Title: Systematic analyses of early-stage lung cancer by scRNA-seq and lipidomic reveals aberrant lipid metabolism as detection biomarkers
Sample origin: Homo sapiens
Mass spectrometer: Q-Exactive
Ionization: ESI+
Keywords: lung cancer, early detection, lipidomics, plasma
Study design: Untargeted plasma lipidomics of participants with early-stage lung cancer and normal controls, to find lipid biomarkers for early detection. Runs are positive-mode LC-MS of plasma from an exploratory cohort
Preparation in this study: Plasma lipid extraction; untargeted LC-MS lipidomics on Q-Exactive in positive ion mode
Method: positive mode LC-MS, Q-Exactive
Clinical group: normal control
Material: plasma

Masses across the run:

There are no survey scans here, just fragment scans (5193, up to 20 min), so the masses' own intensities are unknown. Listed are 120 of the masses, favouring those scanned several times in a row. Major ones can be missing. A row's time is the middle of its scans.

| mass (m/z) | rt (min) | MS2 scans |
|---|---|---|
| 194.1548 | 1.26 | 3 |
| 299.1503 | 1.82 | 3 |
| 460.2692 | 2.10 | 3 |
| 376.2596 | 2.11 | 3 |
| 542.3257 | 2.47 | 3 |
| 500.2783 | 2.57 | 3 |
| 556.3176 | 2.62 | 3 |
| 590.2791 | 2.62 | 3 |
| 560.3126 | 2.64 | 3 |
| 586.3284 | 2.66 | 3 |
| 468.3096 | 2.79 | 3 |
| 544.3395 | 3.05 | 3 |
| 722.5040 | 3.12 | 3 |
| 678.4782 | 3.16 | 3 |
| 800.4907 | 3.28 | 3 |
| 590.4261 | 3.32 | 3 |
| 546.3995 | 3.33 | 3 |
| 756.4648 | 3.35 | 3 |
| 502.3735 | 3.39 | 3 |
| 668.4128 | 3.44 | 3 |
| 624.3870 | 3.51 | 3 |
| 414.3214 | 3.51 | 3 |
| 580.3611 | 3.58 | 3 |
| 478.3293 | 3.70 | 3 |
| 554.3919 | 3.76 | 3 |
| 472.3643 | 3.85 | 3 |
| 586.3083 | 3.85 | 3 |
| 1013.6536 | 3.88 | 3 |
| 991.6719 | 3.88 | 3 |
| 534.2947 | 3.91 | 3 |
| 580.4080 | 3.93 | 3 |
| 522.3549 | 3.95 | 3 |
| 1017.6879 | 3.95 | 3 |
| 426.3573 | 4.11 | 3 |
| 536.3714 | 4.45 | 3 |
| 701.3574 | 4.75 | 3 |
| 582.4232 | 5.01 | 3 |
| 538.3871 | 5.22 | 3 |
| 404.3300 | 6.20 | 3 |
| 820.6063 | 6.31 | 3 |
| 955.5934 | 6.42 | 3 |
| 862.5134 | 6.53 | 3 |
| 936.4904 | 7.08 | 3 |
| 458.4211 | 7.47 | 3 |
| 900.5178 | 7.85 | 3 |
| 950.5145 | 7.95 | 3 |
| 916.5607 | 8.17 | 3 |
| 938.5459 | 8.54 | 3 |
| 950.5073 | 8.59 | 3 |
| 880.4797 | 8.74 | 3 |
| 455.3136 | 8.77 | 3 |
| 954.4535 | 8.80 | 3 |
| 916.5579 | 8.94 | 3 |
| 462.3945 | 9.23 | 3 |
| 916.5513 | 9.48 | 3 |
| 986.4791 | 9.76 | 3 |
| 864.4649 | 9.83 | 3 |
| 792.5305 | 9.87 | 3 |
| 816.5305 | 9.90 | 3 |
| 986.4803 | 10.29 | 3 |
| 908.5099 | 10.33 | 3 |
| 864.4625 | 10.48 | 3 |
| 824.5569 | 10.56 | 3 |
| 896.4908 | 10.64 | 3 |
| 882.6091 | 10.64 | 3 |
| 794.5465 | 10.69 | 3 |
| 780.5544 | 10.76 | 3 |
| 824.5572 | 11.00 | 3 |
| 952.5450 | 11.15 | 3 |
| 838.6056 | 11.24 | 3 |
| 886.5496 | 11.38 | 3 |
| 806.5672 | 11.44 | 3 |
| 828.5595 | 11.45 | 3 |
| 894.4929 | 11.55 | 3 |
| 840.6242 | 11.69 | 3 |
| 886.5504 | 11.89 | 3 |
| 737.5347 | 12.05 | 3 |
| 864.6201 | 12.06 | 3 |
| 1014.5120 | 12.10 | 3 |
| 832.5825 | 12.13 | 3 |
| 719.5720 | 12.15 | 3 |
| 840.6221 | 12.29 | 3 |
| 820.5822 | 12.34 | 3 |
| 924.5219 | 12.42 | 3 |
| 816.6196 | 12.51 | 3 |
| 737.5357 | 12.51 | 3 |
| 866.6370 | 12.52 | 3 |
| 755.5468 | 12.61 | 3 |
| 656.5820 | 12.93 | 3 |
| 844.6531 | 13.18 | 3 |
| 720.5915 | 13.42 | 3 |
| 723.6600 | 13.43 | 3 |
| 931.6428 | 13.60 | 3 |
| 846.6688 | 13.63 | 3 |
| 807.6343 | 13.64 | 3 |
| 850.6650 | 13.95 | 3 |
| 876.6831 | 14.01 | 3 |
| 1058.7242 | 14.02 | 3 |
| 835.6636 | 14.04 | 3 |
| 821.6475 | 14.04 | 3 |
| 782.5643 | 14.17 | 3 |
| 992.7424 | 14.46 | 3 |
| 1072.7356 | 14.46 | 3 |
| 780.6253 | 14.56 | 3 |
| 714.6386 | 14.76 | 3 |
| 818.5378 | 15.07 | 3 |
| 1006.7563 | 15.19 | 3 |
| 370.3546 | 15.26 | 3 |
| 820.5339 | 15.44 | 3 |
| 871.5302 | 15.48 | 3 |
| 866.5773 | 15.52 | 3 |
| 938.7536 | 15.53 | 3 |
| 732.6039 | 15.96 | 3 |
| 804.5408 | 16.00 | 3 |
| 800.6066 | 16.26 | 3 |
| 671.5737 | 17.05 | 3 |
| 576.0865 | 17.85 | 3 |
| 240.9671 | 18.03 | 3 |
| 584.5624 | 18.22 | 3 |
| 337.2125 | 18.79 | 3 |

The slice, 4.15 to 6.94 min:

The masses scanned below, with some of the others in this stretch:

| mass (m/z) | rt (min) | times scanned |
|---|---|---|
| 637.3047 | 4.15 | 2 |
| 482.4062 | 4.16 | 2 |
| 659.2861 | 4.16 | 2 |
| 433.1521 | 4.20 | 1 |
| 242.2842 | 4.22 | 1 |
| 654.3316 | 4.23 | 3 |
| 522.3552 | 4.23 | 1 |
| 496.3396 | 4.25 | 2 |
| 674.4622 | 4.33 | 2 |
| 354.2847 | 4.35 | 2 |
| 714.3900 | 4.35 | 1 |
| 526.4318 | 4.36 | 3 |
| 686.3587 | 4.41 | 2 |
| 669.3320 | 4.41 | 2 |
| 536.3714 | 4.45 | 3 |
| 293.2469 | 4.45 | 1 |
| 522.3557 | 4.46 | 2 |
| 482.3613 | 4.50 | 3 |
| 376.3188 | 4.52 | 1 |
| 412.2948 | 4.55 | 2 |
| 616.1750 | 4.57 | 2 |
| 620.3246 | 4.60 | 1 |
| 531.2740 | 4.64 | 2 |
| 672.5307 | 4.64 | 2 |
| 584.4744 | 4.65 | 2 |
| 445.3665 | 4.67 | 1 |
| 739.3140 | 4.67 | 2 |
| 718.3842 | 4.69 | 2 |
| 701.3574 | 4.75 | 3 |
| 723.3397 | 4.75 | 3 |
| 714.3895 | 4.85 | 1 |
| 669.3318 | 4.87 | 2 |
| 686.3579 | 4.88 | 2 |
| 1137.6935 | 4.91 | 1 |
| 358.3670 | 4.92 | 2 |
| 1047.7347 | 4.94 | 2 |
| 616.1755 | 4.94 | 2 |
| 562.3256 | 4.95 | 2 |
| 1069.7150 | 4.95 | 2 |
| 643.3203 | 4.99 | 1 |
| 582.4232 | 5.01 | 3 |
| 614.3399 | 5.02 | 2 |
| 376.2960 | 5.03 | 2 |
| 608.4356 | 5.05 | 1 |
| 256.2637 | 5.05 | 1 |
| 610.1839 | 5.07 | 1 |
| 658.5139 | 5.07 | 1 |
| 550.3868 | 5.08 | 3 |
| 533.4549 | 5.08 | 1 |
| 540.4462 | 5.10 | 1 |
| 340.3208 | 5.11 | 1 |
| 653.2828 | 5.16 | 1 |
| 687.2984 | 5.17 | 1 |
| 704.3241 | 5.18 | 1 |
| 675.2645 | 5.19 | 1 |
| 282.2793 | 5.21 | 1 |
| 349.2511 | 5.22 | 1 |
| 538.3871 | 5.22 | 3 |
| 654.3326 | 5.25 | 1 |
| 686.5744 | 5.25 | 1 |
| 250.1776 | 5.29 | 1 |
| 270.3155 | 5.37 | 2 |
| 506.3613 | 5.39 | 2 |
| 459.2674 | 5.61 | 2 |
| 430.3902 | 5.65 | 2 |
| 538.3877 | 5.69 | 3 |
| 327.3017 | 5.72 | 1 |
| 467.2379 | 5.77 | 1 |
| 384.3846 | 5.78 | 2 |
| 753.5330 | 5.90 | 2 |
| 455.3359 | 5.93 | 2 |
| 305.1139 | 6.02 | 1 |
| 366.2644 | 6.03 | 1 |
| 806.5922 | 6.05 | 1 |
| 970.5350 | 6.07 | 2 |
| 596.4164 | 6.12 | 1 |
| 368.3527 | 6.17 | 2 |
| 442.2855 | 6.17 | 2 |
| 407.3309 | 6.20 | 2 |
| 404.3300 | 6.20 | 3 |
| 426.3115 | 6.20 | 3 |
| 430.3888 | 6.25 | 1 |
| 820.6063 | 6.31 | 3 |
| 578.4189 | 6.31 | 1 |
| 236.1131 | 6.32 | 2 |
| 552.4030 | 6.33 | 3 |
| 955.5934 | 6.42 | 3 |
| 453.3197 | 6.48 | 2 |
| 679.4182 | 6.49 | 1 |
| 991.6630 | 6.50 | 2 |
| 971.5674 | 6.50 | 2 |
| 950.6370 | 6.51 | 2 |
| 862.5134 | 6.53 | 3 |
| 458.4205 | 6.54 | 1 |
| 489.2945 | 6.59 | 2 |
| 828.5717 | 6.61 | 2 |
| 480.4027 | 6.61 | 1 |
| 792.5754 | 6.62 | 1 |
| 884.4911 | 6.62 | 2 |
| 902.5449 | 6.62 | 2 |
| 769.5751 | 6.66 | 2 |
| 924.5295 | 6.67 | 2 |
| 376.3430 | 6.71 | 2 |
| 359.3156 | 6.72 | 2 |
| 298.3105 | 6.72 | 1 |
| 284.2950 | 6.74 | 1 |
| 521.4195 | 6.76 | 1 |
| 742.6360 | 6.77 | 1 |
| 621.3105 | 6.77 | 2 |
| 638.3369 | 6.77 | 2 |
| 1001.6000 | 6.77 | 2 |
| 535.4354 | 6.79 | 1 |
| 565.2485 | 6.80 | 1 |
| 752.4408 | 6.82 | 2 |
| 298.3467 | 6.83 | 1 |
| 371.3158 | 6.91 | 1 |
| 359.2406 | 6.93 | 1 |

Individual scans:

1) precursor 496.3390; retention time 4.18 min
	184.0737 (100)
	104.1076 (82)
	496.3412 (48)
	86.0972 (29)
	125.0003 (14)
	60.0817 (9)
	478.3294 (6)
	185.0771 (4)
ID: Level 3: LPC 16:0 | C24H50NO7P | [M+H]+.
Peak formulas, by exact mass: 496.3412 = C24H51NO7P+ (precursor) | 478.3294 = C24H49NO6P+ (loss of H2O) | 125.0003 = C2H6O4P+ | 104.1076 = C5H14NO+ | 86.0972 = C5H12N+ | 60.0817 = C3H10N+

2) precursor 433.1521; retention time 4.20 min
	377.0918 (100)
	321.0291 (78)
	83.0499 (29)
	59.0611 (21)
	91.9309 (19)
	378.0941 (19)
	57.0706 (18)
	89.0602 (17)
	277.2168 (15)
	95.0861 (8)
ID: Precursor loses C4H8 to 377.0918. Fragments with one fitting formula: 95.0861 C7H11+, 89.0602 C4H9O2+, 83.0499 C5H7O+, 59.0611 C2H7N2+, 57.0706 C4H9+. Often a marker: 89.0602 (polyethylene glycol unit); isomers are possible. No confident formula. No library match.

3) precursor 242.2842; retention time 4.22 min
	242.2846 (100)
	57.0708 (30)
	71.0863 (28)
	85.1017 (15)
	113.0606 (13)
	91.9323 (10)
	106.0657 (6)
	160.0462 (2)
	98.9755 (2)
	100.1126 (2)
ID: The ion is C16H36N+. (p = 1.00). Likely class: Organonitrogen compounds.
Peak formulas, by exact mass: 242.2846 = C16H36N+ (precursor) | 100.1126 = C6H14N+ (loss of C10H22) | 85.1017 = C6H13+ (loss of C10H23N) | 71.0863 = C5H11+ (loss of C11H25N) | 57.0708 = C4H9+ (loss of C12H27N)

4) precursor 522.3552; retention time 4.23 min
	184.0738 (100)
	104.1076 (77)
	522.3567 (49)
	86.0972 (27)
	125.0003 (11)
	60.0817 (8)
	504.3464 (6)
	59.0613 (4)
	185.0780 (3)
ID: Level 3: LPC 18:1 | C26H52NO7P | [M+H]+.
Peak formulas, by exact mass: 522.3567 = C26H53NO7P+ (precursor) | 504.3464 = C26H51NO6P+ (loss of H2O) | 125.0003 = C2H6O4P+ | 104.1076 = C5H14NO+ | 86.0972 = C5H12N+ | 60.0817 = C3H10N+

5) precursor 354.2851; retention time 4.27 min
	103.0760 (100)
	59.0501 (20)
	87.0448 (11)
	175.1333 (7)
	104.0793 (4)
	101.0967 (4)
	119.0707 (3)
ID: Likely formula C17H36O6 ([M+NH4]+, ion C17H40NO6+). (p = 0.95). Likely class: Organooxygen compounds.
Peak formulas, by exact mass: 175.1333 = C9H19O3+ | 103.0760 = C5H11O2+ | 87.0448 = C4H7O2+ | 59.0501 = C3H7O+
Possible structures for C17H36O6 [M+NH4]+ (probability): CCCCOCCOCCOCOCCOCCOCCCC: 42% | none of these: 58%

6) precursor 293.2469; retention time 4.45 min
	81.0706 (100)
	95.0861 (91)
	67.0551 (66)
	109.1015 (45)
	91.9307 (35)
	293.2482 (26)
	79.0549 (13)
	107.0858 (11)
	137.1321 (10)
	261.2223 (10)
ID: The ion is C19H33O2+. (p = 1.00). Likely class: Fatty Acyls.
Peak formulas, by exact mass: 293.2482 = C19H33O2+ (precursor) | 261.2223 = C18H29O+ (loss of CH4O) | 109.1015 = C8H13+ (loss of C11H20O2) | 107.0858 = C8H11+ (loss of C11H22O2) | 95.0861 = C7H11+ (loss of C12H22O2) | 81.0706 = C6H9+ | 79.0549 = C6H7+ | 67.0551 = C5H7+

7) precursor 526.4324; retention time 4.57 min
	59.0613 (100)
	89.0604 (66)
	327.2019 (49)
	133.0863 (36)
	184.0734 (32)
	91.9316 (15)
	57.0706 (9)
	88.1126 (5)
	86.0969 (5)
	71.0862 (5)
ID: Fragments with one fitting formula: 89.0604 C4H9O2+, 88.1126 C5H14N+, 86.0969 C5H12N+, 59.0613 C2H7N2+, 57.0706 C4H9+. Often a marker: 89.0604 (polyethylene glycol unit); isomers are possible. No confident formula. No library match.

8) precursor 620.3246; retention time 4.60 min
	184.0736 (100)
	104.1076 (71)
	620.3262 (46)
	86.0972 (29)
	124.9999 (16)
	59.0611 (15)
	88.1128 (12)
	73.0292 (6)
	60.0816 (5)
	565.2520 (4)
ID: Fragments with one fitting formula: 104.1076 C5H14NO+, 88.1128 C5H14N+, 86.0972 C5H12N+, 73.0292 C3H5O2+, 59.0611 C2H7N2+. Often a marker: 104.1076 (choline); isomers are possible. No confident formula. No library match.

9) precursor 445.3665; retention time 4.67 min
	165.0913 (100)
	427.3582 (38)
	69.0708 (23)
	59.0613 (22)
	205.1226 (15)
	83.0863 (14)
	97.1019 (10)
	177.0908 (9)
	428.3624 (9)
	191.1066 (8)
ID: Likely formula C29H48O3 ([M+H]+, ion C29H49O3+). (p = 0.70).
Peak formulas, by exact mass: 427.3582 = C29H47O2+ (loss of H2O) | 205.1226 = C13H17O2+ | 191.1066 = C12H15O2+ | 177.0908 = C11H13O2+ | 165.0913 = C10H13O2+ | 97.1019 = C7H13+ | 83.0863 = C6H11+ | 69.0708 = C5H9+
Possible structures for C29H48O3 [M+H]+ (probability): Cc1c(C)c2c(c(C)c1O)CC(=O)C(C)(CCCC(C)CCCC(C)CCCC(C)C)O2: 9% | Cc1c(C)c2c(c(C)c1O)CCC(C)(CCCC(C)CCCC(C)CCCC1(C)CO1)O2 (in silico): 7% | Cc1c(C)c2c(c(C)c1O)CCC(C)(CCCC(C)CCCC(C)CCC1OC1(C)C)O2 (in silico): 3% | none of these: 81%

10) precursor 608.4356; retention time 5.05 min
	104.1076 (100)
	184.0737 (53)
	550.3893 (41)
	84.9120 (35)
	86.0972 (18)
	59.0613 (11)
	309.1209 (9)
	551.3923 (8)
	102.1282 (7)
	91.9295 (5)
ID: Fragments with one fitting formula: 104.1076 C5H14NO+, 102.1282 C6H16N+, 86.0972 C5H12N+, 59.0613 C2H7N2+. Often a marker: 104.1076 (choline); isomers are possible. No confident formula. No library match.

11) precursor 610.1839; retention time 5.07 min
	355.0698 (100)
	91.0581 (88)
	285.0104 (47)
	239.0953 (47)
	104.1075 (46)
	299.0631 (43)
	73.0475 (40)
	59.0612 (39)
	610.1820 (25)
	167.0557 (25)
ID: Likely siloxane background ion. (p = 0.95)

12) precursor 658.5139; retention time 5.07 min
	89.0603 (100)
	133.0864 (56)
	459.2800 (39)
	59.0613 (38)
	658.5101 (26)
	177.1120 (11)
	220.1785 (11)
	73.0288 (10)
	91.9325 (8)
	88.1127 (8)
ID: Tentative composition C33H72NO11+. (p = 0.72).
Peak formulas, by exact mass: 658.5101 = C33H72NO11+ (precursor) | 459.2800 = C20H43O11+ (loss of C13H29N) | 177.1120 = C8H17O4+ | 133.0864 = C6H13O3+ | 89.0603 = C4H9O2+ | 73.0288 = C3H5O2+
Possible structures for C33H68O11 [M+NH4]+ (probability): C13-Alcohol-10-ethoxylate, CCCCCCCCCCCCCOCCOCCOCCOCCOCCOCCOCCOCCOCCOCCO: 22% | CCCCCCCCCCCC(C)OCCOCCOCCOCCOCCOCCOCCOCCOCCOCCO: 16% | none of these: 62%

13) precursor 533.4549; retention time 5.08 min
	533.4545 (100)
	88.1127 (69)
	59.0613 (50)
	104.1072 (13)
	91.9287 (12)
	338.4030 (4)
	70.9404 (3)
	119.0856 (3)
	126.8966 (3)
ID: The ion is C32H62NaO4+. This ion alone may not settle the call. Much of the strong signal is not assigned to this ion.

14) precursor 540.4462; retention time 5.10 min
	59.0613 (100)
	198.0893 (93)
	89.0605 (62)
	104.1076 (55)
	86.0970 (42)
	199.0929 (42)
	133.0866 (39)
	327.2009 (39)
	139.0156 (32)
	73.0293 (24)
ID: Tentative composition C28H62NO8+. A better scan would help confirm this. (p = 0.87).
Peak formulas, by exact mass: 327.2009 = C14H31O8+ | 198.0893 = C10H14O4+• | 73.0293 = C3H5O2+

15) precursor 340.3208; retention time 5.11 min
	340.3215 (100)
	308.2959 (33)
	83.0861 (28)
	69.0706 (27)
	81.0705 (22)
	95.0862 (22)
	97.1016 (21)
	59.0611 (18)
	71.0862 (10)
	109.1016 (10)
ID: The ion is C21H42NO2+. (p = 1.00).
Peak formulas, by exact mass: 340.3215 = C21H42NO2+ (precursor) | 308.2959 = C20H38NO+ (loss of CH4O) | 109.1016 = C8H13+ | 97.1016 = C7H13+ | 95.0862 = C7H11+ | 83.0861 = C6H11+ | 81.0705 = C6H9+ | 71.0862 = C5H11+ | 69.0706 = C5H9+

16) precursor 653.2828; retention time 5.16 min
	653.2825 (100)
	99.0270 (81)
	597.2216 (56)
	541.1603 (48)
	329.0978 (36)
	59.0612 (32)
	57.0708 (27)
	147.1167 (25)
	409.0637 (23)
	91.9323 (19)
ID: Precursor loses C4H8 to 597.2216. Fragments with one fitting formula: 59.0612 C2H7N2+, 57.0708 C4H9+. No confident formula. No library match.

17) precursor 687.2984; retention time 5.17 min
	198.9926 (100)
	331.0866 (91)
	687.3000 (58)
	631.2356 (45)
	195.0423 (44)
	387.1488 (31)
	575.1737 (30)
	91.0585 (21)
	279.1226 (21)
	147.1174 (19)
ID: Fragments with one fitting formula: 147.1174 C11H15+. No confident formula. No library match.

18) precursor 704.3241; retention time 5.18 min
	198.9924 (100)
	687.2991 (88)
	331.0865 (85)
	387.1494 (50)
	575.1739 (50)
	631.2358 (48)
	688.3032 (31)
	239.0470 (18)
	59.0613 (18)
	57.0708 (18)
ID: Precursor loses NH3 to 687.2991. Fragments with one fitting formula: 59.0613 C2H7N2+, 57.0708 C4H9+. No confident formula. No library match.

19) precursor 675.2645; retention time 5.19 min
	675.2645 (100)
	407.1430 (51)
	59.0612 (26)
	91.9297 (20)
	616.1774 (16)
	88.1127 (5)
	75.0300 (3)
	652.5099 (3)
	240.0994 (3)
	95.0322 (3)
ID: Fragments with one fitting formula: 88.1127 C5H14N+, 59.0612 C2H7N2+. No confident formula. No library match.

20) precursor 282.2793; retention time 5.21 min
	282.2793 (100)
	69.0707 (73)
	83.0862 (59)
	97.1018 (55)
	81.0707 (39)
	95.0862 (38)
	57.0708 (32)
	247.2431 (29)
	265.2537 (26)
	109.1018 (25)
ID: The ion is C18H36NO+. (p = 1.00).
Peak formulas, by exact mass: 282.2793 = C18H36NO+ (precursor) | 265.2537 = C18H33O+ (loss of NH3) | 247.2431 = C18H31+ (loss of H2O + NH3) | 109.1018 = C8H13+ (loss of C10H23NO) | 97.1018 = C7H13+ (loss of C11H23NO) | 95.0862 = C7H11+ (loss of C11H25NO) | 83.0862 = C6H11+ (loss of C12H25NO) | 81.0707 = C6H9+ | 69.0707 = C5H9+ | 57.0708 = C4H9+

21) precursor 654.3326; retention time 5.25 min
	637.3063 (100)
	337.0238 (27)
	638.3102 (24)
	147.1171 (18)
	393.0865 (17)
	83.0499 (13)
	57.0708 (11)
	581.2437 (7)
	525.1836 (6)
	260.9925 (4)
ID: Tentatively CC(C)(C)c1ccc(OP2(=O)OCC3(CO2)COP(=O)(Oc2ccc(C(C)(C)C)cc2C(C)(C)C)OC3)c(C(C)(C)C)c1 (C33H50O8P2, [M+NH4]+). (p = 0.63).
Peak formulas, by exact mass: 637.3063 = C33H51O8P2+ (loss of NH3) | 581.2437 = C29H43O8P2+ (loss of C4H11N) | 525.1836 = C25H35O8P2+ (loss of C8H19N) | 393.0865 = C15H23O8P2+ | 260.9925 = C5H11O8P2+ | 147.1171 = C11H15+ | 83.0499 = C5H7O+ | 57.0708 = C4H9+
Possible structures for C33H50O8P2 [M+NH4]+ (probability): CC(C)(C)c1ccc(OP2(=O)OCC3(CO2)COP(=O)(Oc2ccc(C(C)(C)C)cc2C(C)(C)C)OC3)c(C(C)(C)C)c1: 63% | none of these: 37%

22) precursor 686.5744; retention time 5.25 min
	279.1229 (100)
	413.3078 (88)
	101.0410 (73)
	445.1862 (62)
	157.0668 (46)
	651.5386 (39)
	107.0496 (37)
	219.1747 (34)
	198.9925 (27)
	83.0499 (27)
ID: Level 4: C43H76NO5+.
Peak formulas, by exact mass: 651.5386 = C43H71O4+ (loss of H2O + NH3) | 413.3078 = C27H41O3+ | 279.1229 = C15H19O5+ | 219.1747 = C15H23O+ | 107.0496 = C7H7O+ | 83.0499 = C5H7O+

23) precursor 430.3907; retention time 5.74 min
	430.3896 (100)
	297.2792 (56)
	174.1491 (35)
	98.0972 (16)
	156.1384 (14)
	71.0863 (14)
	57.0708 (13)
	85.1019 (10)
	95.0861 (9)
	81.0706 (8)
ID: Likely formula C25H51NO4 ([M+H]+, ion C25H52NO4+). (p = 0.96).
Peak formulas, by exact mass: 430.3896 = C25H52NO4+ (precursor) | 297.2792 = C19H37O2+ (loss of C6H15NO2) | 174.1491 = C9H20NO2+ | 156.1384 = C9H18NO+ | 98.0972 = C6H12N+ | 95.0861 = C7H11+ | 85.1019 = C6H13+ | 81.0706 = C6H9+ | 71.0863 = C5H11+ | 57.0708 = C4H9+
Possible structures for C25H51NO4 [M+H]+ (probability): CCCCCCCCCCCCCCCC(=O)OC(C)CN(CC(C)O)CC(C)O (in silico): 19% | none of these: 81%

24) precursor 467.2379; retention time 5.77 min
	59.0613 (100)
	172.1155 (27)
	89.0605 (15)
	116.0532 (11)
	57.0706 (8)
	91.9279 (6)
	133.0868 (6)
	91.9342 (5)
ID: Fragments with one fitting formula: 89.0605 C4H9O2+, 59.0613 C2H7N2+, 57.0706 C4H9+. No confident formula. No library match.

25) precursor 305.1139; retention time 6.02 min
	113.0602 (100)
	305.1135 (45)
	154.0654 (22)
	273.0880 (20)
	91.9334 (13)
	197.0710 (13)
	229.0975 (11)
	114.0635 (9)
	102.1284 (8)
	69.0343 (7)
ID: Precursor loses CH4O to 273.0880. Fragments with one fitting formula: 102.1284 C6H16N+, 69.0343 C4H5O+. Formula candidates: C15H17N2O5+, score 0.47. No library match.

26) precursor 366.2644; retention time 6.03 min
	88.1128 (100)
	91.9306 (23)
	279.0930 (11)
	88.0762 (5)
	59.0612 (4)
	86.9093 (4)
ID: Fragments with one fitting formula: 88.1128 C5H14N+, 88.0762 C4H10NO+. Formula candidates: C21H36NO4+, score 0.32. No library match.

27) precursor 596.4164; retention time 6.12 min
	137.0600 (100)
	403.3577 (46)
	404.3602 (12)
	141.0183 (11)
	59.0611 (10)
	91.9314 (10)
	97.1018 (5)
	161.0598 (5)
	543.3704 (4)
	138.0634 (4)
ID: Likely formula C33H54O8 ([M+NH4]+, ion C33H58NO8+). (p = 0.97).
Peak formulas, by exact mass: 543.3704 = C33H51O6+ (loss of 2 H2O + NH3) | 403.3577 = C27H47O2+ (loss of C6H11NO6) | 161.0598 = C10H9O2+ | 141.0183 = C6H5O4+ | 137.0600 = C8H9O2+ | 97.1018 = C7H13+

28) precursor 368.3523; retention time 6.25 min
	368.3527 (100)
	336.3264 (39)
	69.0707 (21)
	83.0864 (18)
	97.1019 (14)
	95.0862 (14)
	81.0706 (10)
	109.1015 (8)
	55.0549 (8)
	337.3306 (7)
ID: Likely formula C23H45NO2 ([M+H]+, ion C23H46NO2+). (p = 0.93).
Peak formulas, by exact mass: 368.3527 = C23H46NO2+ (precursor) | 336.3264 = C22H42NO+ (loss of CH4O) | 109.1015 = C8H13+ | 97.1019 = C7H13+ | 95.0862 = C7H11+ | 83.0864 = C6H11+ | 81.0706 = C6H9+ | 69.0707 = C5H9+ | 55.0549 = C4H7+

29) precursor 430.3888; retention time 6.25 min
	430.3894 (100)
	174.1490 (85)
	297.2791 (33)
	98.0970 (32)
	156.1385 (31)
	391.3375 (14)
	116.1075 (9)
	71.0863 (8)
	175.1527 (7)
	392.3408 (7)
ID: Likely formula C25H51NO4 ([M+H]+, ion C25H52NO4+). (p = 0.96). Likely class: Fatty Acyls.
Peak formulas, by exact mass: 430.3894 = C25H52NO4+ (precursor) | 297.2791 = C19H37O2+ (loss of C6H15NO2) | 174.1490 = C9H20NO2+ | 156.1385 = C9H18NO+ | 116.1075 = C6H14NO+ | 98.0970 = C6H12N+ | 71.0863 = C5H11+
Possible structures for C25H51NO4 [M+H]+ (probability): CCCCCCCCCCCCCCCC(=O)OC(C)CN(CC(C)O)CC(C)O (in silico): 19% | none of these: 81%

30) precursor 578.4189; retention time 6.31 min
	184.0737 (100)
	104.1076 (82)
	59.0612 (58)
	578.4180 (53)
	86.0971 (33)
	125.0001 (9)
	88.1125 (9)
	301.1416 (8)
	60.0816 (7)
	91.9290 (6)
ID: LPC 22:1, C30H60NO7P, [M+H]+; lysophosphatidylcholine by its class-specific fragments.
Peak formulas, by exact mass: 578.4180 = C30H61NO7P+ (precursor) | 301.1416 = C11H26O7P+ | 125.0001 = C2H6O4P+ | 104.1076 = C5H14NO+ | 88.1125 = C5H14N+ | 86.0971 = C5H12N+ | 60.0816 = C3H10N+

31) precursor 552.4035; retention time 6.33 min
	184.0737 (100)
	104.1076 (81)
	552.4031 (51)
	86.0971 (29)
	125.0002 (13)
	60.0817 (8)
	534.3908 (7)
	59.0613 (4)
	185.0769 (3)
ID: Level 3: LPC 20:0 | C28H58NO7P | [M+H]+.
Peak formulas, by exact mass: 552.4031 = C28H59NO7P+ (precursor) | 125.0002 = C2H6O4P+ | 104.1076 = C5H14NO+ | 86.0971 = C5H12N+ | 60.0817 = C3H10N+

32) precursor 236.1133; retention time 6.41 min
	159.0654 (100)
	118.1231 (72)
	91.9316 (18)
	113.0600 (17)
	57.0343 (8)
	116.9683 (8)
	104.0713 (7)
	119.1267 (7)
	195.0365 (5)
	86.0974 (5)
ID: The ion is C9H18NO6+. (p = 0.98).
Peak formulas, by exact mass: 159.0654 = C7H11O4+ (loss of C2H7NO2) | 113.0600 = C6H9O2+ (loss of C3H9NO4) | 57.0343 = C3H5O+ (loss of C6H13NO5)

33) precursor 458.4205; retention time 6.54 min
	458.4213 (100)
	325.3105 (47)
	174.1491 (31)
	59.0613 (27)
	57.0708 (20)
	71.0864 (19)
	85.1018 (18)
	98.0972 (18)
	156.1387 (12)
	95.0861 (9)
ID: The ion is C27H56NO4+. (p = 0.98).
Peak formulas, by exact mass: 458.4213 = C27H56NO4+ (precursor) | 325.3105 = C21H41O2+ (loss of C6H15NO2) | 174.1491 = C9H20NO2+ | 156.1387 = C9H18NO+ | 98.0972 = C6H12N+ | 95.0861 = C7H11+ | 85.1018 = C6H13+ | 71.0864 = C5H11+ | 57.0708 = C4H9+

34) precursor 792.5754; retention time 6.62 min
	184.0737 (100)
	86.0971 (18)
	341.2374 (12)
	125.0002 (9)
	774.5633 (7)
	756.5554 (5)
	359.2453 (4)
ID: [M+H]+ of PC 34:1;O2, C42H82NO10P. (p = 0.93).
Peak formulas, by exact mass: 774.5633 = C42H81NO9P+ (loss of H2O) | 756.5554 = C42H79NO8P+ (loss of 2 H2O) | 341.2374 = C22H31NO2+• | 125.0002 = C2H6O4P+ | 86.0971 = C5H12N+

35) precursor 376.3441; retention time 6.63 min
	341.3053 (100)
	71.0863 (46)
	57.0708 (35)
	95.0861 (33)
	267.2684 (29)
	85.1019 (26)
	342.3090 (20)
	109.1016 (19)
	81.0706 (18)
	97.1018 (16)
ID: C21H42O4, [M+NH4]+: MG 18:0 or an isomer (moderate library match).
Peak formulas, by exact mass: 341.3053 = C21H41O3+ (loss of H2O + NH3) | 267.2684 = C18H35O+ | 109.1016 = C8H13+ | 97.1018 = C7H13+ | 95.0861 = C7H11+ | 85.1019 = C6H13+ | 81.0706 = C6H9+ | 71.0863 = C5H11+

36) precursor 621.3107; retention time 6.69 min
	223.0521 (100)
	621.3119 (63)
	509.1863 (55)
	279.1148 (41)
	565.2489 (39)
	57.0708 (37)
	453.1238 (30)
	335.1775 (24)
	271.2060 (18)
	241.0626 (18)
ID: The ion is C33H51O7P2+. (p = 0.98).
Peak formulas, by exact mass: 621.3119 = C33H51O7P2+ (precursor) | 565.2489 = C29H43O7P2+ (loss of C4H8) | 509.1863 = C25H35O7P2+ (loss of C8H16) | 453.1238 = C21H27O7P2+ (loss of C12H24) | 271.2060 = C19H27O+ | 241.0626 = C11H14O4P+ | 57.0708 = C4H9+

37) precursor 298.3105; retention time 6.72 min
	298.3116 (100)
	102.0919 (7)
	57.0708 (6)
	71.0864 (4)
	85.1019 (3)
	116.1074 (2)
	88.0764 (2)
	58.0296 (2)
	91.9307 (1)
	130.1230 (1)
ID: Likely formula C19H39NO ([M+H]+, ion C19H40NO+). (p = 0.99).
Peak formulas, by exact mass: 298.3116 = C19H40NO+ (precursor) | 130.1230 = C7H16NO+ (loss of C12H24) | 116.1074 = C6H14NO+ (loss of C13H26) | 102.0919 = C5H12NO+ (loss of C14H28) | 88.0764 = C4H10NO+ | 85.1019 = C6H13+ | 71.0864 = C5H11+ | 58.0296 = C2H4NO+ | 57.0708 = C4H9+
Possible structures for C19H39NO [M+H]+ (probability): N-methyloctadecanamide, CCCCCCCCCCCCCCCCCC(=O)NC: 49% | nonadecanamide, CCCCCCCCCCCCCCCCCCC(N)=O: 7% | none of these: 44%

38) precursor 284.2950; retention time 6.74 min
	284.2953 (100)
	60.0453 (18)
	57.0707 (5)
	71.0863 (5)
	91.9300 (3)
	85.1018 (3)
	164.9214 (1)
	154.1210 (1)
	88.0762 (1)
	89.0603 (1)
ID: Likely formula C18H37NO ([M+H]+, ion C18H38NO+). (p = 0.98).
Peak formulas, by exact mass: 284.2953 = C18H38NO+ (precursor) | 88.0762 = C4H10NO+ (loss of C14H28) | 85.1018 = C6H13+ (loss of C12H25NO) | 71.0863 = C5H11+ | 60.0453 = C2H6NO+ | 57.0707 = C4H9+
Possible structures for C18H37NO [M+H]+ (probability): N-hexadecylacetamide, CCCCCCCCCCCCCCCCNC(C)=O: 40% | none of these: 60%

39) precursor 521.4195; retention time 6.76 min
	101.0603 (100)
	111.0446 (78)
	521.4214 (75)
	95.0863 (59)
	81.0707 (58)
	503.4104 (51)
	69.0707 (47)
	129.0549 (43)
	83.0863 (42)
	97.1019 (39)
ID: The ion is best explained as C32H57O5+.
Peak formulas, by exact mass: 521.4214 = C32H57O5+ (precursor) | 503.4104 = C32H55O4+ (loss of H2O) | 129.0549 = C6H9O3+ | 111.0446 = C6H7O2+ | 101.0603 = C5H9O2+ | 97.1019 = C7H13+ | 95.0863 = C7H11+ | 83.0863 = C6H11+ | 81.0707 = C6H9+ | 69.0707 = C5H9+

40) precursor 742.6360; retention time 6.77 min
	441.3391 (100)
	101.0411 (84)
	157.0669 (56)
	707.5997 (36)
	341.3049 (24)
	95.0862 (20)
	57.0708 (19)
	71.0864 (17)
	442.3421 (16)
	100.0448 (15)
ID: Level 3: DG 18:0_26:6 | C47H80O5 | [M+NH4]+.
Peak formulas, by exact mass: 707.5997 = C47H79O4+ (loss of H2O + NH3) | 441.3391 = C29H45O3+ | 341.3049 = C21H41O3+ | 95.0862 = C7H11+ | 71.0864 = C5H11+ | 57.0708 = C4H9+

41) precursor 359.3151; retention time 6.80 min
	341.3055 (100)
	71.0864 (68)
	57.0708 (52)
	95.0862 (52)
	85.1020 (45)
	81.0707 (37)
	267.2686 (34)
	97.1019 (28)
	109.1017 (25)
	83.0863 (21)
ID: Appears at about the same time as scan 35, and the two masses fit one molecule, C21H42O4, as [M+NH4]+ there and [M+H]+ here. C21H42O4, seen as [M+H]+: MG 18:0.
Peak formulas, by exact mass: 341.3055 = C21H41O3+ (loss of H2O) | 267.2686 = C18H35O+ (loss of C3H8O3) | 109.1017 = C8H13+ | 97.1019 = C7H13+ | 95.0862 = C7H11+ | 85.1020 = C6H13+ | 83.0863 = C6H11+ | 81.0707 = C6H9+ | 71.0864 = C5H11+ | 57.0708 = C4H9+

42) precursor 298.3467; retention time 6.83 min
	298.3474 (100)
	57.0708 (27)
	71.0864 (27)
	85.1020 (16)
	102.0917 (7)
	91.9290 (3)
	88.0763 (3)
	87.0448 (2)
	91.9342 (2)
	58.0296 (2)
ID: The ion is C20H44N+. (p = 1.00).
Peak formulas, by exact mass: 298.3474 = C20H44N+ (precursor) | 85.1020 = C6H13+ | 71.0864 = C5H11+ | 57.0708 = C4H9+

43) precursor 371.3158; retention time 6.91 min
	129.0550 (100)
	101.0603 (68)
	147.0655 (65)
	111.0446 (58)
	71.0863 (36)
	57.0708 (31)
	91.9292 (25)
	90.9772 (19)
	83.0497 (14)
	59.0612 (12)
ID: [M+H]+ of C22H42O4. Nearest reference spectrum Di(2-ethylhexyl) adipate, CCCCC(CC)COC(=O)CCCCC(=O)OCC(CC)CCCC; the fit is partial, so an isomer is as likely.
Peak formulas, by exact mass: 147.0655 = C6H11O4+ | 129.0550 = C6H9O3+ | 111.0446 = C6H7O2+ | 101.0603 = C5H9O2+ | 83.0497 = C5H7O+ | 71.0863 = C5H11+ | 57.0708 = C4H9+

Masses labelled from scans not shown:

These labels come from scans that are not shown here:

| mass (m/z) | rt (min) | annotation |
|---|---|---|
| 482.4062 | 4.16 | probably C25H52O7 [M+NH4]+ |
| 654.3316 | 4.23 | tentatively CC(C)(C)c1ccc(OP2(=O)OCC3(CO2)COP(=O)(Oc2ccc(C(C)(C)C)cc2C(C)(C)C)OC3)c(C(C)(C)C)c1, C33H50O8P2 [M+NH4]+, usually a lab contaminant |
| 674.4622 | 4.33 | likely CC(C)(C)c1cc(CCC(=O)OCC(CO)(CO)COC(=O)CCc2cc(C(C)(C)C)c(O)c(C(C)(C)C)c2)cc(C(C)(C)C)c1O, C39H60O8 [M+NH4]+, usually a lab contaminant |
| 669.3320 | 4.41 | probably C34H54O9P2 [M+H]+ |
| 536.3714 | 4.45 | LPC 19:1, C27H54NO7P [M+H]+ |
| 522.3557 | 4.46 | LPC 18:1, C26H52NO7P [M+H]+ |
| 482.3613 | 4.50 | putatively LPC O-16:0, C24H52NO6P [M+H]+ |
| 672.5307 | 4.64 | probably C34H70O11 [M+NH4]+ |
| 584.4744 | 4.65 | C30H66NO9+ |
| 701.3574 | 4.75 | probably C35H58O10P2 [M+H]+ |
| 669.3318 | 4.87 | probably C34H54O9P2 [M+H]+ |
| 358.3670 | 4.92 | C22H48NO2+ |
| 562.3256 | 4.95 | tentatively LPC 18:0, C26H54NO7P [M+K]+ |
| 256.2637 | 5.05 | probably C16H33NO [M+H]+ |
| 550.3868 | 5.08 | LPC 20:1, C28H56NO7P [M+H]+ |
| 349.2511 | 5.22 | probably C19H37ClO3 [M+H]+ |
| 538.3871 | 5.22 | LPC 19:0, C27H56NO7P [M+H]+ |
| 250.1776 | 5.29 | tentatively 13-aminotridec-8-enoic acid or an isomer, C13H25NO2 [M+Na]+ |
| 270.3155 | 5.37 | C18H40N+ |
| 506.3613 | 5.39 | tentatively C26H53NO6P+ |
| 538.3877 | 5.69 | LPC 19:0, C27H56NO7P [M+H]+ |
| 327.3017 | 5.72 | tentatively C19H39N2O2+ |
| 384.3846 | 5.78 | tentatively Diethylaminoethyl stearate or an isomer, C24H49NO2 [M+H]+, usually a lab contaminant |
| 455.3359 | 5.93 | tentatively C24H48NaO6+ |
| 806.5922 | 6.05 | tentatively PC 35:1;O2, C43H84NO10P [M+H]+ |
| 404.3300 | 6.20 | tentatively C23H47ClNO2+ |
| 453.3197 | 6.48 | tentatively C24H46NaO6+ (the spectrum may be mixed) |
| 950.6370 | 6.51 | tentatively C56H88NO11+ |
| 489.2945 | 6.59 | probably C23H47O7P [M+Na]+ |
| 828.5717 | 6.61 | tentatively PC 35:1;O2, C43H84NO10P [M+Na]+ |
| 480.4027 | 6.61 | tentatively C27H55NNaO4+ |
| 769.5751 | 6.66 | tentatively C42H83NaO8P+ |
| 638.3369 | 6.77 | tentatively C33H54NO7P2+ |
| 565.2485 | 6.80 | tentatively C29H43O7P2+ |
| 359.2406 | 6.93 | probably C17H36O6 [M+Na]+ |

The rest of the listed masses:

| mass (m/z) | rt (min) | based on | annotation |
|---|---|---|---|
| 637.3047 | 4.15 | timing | probably [M+H]+ of the molecule that gives 654.3316 (C33H50O8P2), usually a lab contaminant |
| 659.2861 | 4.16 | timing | probably [M+Na]+ of the molecule that gives 654.3316 (C33H50O8P2), usually a lab contaminant |
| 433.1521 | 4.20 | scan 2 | no label |
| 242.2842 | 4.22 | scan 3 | C16H36N+ |
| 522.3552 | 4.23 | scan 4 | LPC 18:1, C26H52NO7P [M+H]+ |
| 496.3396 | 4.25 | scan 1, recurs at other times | LPC 16:0, C24H50NO7P [M+H]+ (perhaps background, or a peak's tail) |
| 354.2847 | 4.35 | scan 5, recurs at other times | probably C17H36O6 [M+NH4]+ (perhaps background, or a peak's tail) |
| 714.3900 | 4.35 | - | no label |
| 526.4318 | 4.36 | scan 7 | no label |
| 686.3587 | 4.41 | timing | probably [M+NH4]+ of the molecule that gives 669.3320 (C34H54O9P2) |
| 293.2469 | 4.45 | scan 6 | C19H33O2+ |
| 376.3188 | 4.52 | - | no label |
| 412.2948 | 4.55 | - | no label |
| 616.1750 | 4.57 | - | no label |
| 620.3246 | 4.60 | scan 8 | no label |
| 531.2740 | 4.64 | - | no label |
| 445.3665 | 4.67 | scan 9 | probably C29H48O3 [M+H]+ |
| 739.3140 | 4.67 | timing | probably [M+K]+ of the molecule that gives 701.3574 (C35H58O10P2) |
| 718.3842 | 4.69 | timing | probably [M+NH4]+ of the molecule that gives 701.3574 (C35H58O10P2) |
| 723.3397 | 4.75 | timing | probably [M+Na]+ of the molecule that gives 701.3574 (C35H58O10P2) |
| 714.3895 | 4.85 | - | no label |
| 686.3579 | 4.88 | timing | probably [M+NH4]+ of the molecule that gives 669.3318 (C34H54O9P2) |
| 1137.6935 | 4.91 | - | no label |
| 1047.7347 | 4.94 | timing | probably [2M+H]+ of the molecule that gives 562.3256 (tentatively LPC 18:0) |
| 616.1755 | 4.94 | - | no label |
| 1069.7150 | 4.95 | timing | probably [2M+Na]+ of the molecule that gives 562.3256 (tentatively LPC 18:0) |
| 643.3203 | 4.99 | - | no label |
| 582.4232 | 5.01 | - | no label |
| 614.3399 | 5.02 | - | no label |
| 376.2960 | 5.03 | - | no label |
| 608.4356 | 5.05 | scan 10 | no label |
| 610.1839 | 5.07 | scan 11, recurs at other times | probably a siloxane background ion (perhaps background, or a peak's tail) |
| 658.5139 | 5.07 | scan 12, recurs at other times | tentatively C33H72NO11+ (perhaps background, or a peak's tail) |
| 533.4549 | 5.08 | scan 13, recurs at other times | probably C32H62NaO4+ (the spectrum may be mixed) (perhaps background, or a peak's tail) |
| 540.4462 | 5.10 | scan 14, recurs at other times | tentatively C28H62NO8+ (perhaps background, or a peak's tail) |
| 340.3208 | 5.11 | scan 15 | C21H42NO2+ |
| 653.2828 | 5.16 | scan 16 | no label |
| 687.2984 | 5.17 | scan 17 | no label |
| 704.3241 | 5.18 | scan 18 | no label |
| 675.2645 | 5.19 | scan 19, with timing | probably [M+K]+ of the molecule that gives 654.3326 (C33H50O8P2), usually a lab contaminant |
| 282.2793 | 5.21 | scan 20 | C18H36NO+ |
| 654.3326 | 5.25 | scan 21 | tentatively CC(C)(C)c1ccc(OP2(=O)OCC3(CO2)COP(=O)(Oc2ccc(C(C)(C)C)cc2C(C)(C)C)OC3)c(C(C)(C)C)c1, C33H50O8P2 [M+NH4]+, usually a lab contaminant |
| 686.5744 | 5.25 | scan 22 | C43H76NO5+ |
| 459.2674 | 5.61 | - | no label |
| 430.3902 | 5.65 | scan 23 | probably C25H51NO4 [M+H]+ |
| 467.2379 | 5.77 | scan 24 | no label |
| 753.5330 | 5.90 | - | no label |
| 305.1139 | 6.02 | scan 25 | no label |
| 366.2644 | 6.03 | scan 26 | no label |
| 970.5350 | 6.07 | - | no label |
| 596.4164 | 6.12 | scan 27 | probably C33H54O8 [M+NH4]+ |
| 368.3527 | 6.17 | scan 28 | probably C23H45NO2 [M+H]+ |
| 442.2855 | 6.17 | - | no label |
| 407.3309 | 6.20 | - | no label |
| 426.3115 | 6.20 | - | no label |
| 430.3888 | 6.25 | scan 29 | probably C25H51NO4 [M+H]+ |
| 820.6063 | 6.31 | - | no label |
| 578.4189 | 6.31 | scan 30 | LPC 22:1, C30H60NO7P [M+H]+ |
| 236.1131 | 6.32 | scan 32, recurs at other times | C9H18NO6+ (perhaps background, or a peak's tail) |
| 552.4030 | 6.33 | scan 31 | LPC 20:0, C28H58NO7P [M+H]+ |
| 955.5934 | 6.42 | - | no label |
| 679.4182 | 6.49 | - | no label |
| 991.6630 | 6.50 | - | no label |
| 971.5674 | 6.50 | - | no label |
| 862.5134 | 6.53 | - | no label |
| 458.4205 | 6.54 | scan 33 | C27H56NO4+ |
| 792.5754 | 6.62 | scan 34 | PC 34:1;O2, C42H82NO10P [M+H]+ |
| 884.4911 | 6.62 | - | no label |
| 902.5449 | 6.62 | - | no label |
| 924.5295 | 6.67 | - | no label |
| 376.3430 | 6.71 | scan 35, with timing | probably [M+NH4]+ of the molecule that gives 359.3156 (putatively MG 18:0) |
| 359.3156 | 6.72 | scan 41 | putatively MG 18:0, C21H42O4 [M+H]+ |
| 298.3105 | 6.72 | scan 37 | probably C19H39NO [M+H]+ |
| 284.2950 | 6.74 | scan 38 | probably C18H37NO [M+H]+ |
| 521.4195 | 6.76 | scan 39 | C32H57O5+ |
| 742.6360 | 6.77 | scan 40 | DG 18:0_26:6, C47H80O5 [M+NH4]+ |
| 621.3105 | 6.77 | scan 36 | C33H51O7P2+ |
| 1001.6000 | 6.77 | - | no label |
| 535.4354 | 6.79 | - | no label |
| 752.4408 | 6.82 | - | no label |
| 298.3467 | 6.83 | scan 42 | C20H44N+ |
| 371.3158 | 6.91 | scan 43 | tentatively Di(2-ethylhexyl) adipate or an isomer, C22H42O4 [M+H]+, usually a lab contaminant |

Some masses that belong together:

- At 4.23 min, 3 masses probably come from one molecule, tentatively CC(C)(C)c1ccc(OP2(=O)OCC3(CO2)COP(=O)(Oc2ccc(C(C)(C)C)cc2C(C)(C)C)OC3)c(C(C)(C)C)c1 (C33H50O8P2), usually a lab contaminant: 654.3316 [M+NH4]+, 637.3047 [M+H]+ and 659.2861 [M+Na]+.
- At 4.41 min, 2 masses probably come from one molecule, C34H54O9P2: 669.3320 [M+H]+ and 686.3587 [M+NH4]+.
- At 4.75 min, 4 masses probably come from one molecule, C35H58O10P2: 701.3574 [M+H]+, 723.3397 [M+Na]+, 718.3842 [M+NH4]+ and 739.3140 [M+K]+.
- At 4.87 min, 2 masses probably come from one molecule, C34H54O9P2: 669.3318 [M+H]+ and 686.3579 [M+NH4]+.
- At 4.95 min, 3 masses probably come from one molecule, tentatively LPC 18:0 (C26H54NO7P): 562.3256 [M+K]+, 1047.7347 [2M+H]+ and 1069.7150 [2M+Na]+.
- At 5.25 min, 2 masses probably come from one molecule, tentatively CC(C)(C)c1ccc(OP2(=O)OCC3(CO2)COP(=O)(Oc2ccc(C(C)(C)C)cc2C(C)(C)C)OC3)c(C(C)(C)C)c1 (C33H50O8P2), usually a lab contaminant: 654.3326 [M+NH4]+ and 675.2645 [M+K]+.
- At 6.72 min, 2 masses probably come from one molecule, putatively MG 18:0 (C21H42O4): 359.3156 [M+H]+ and 376.3430 [M+NH4]+.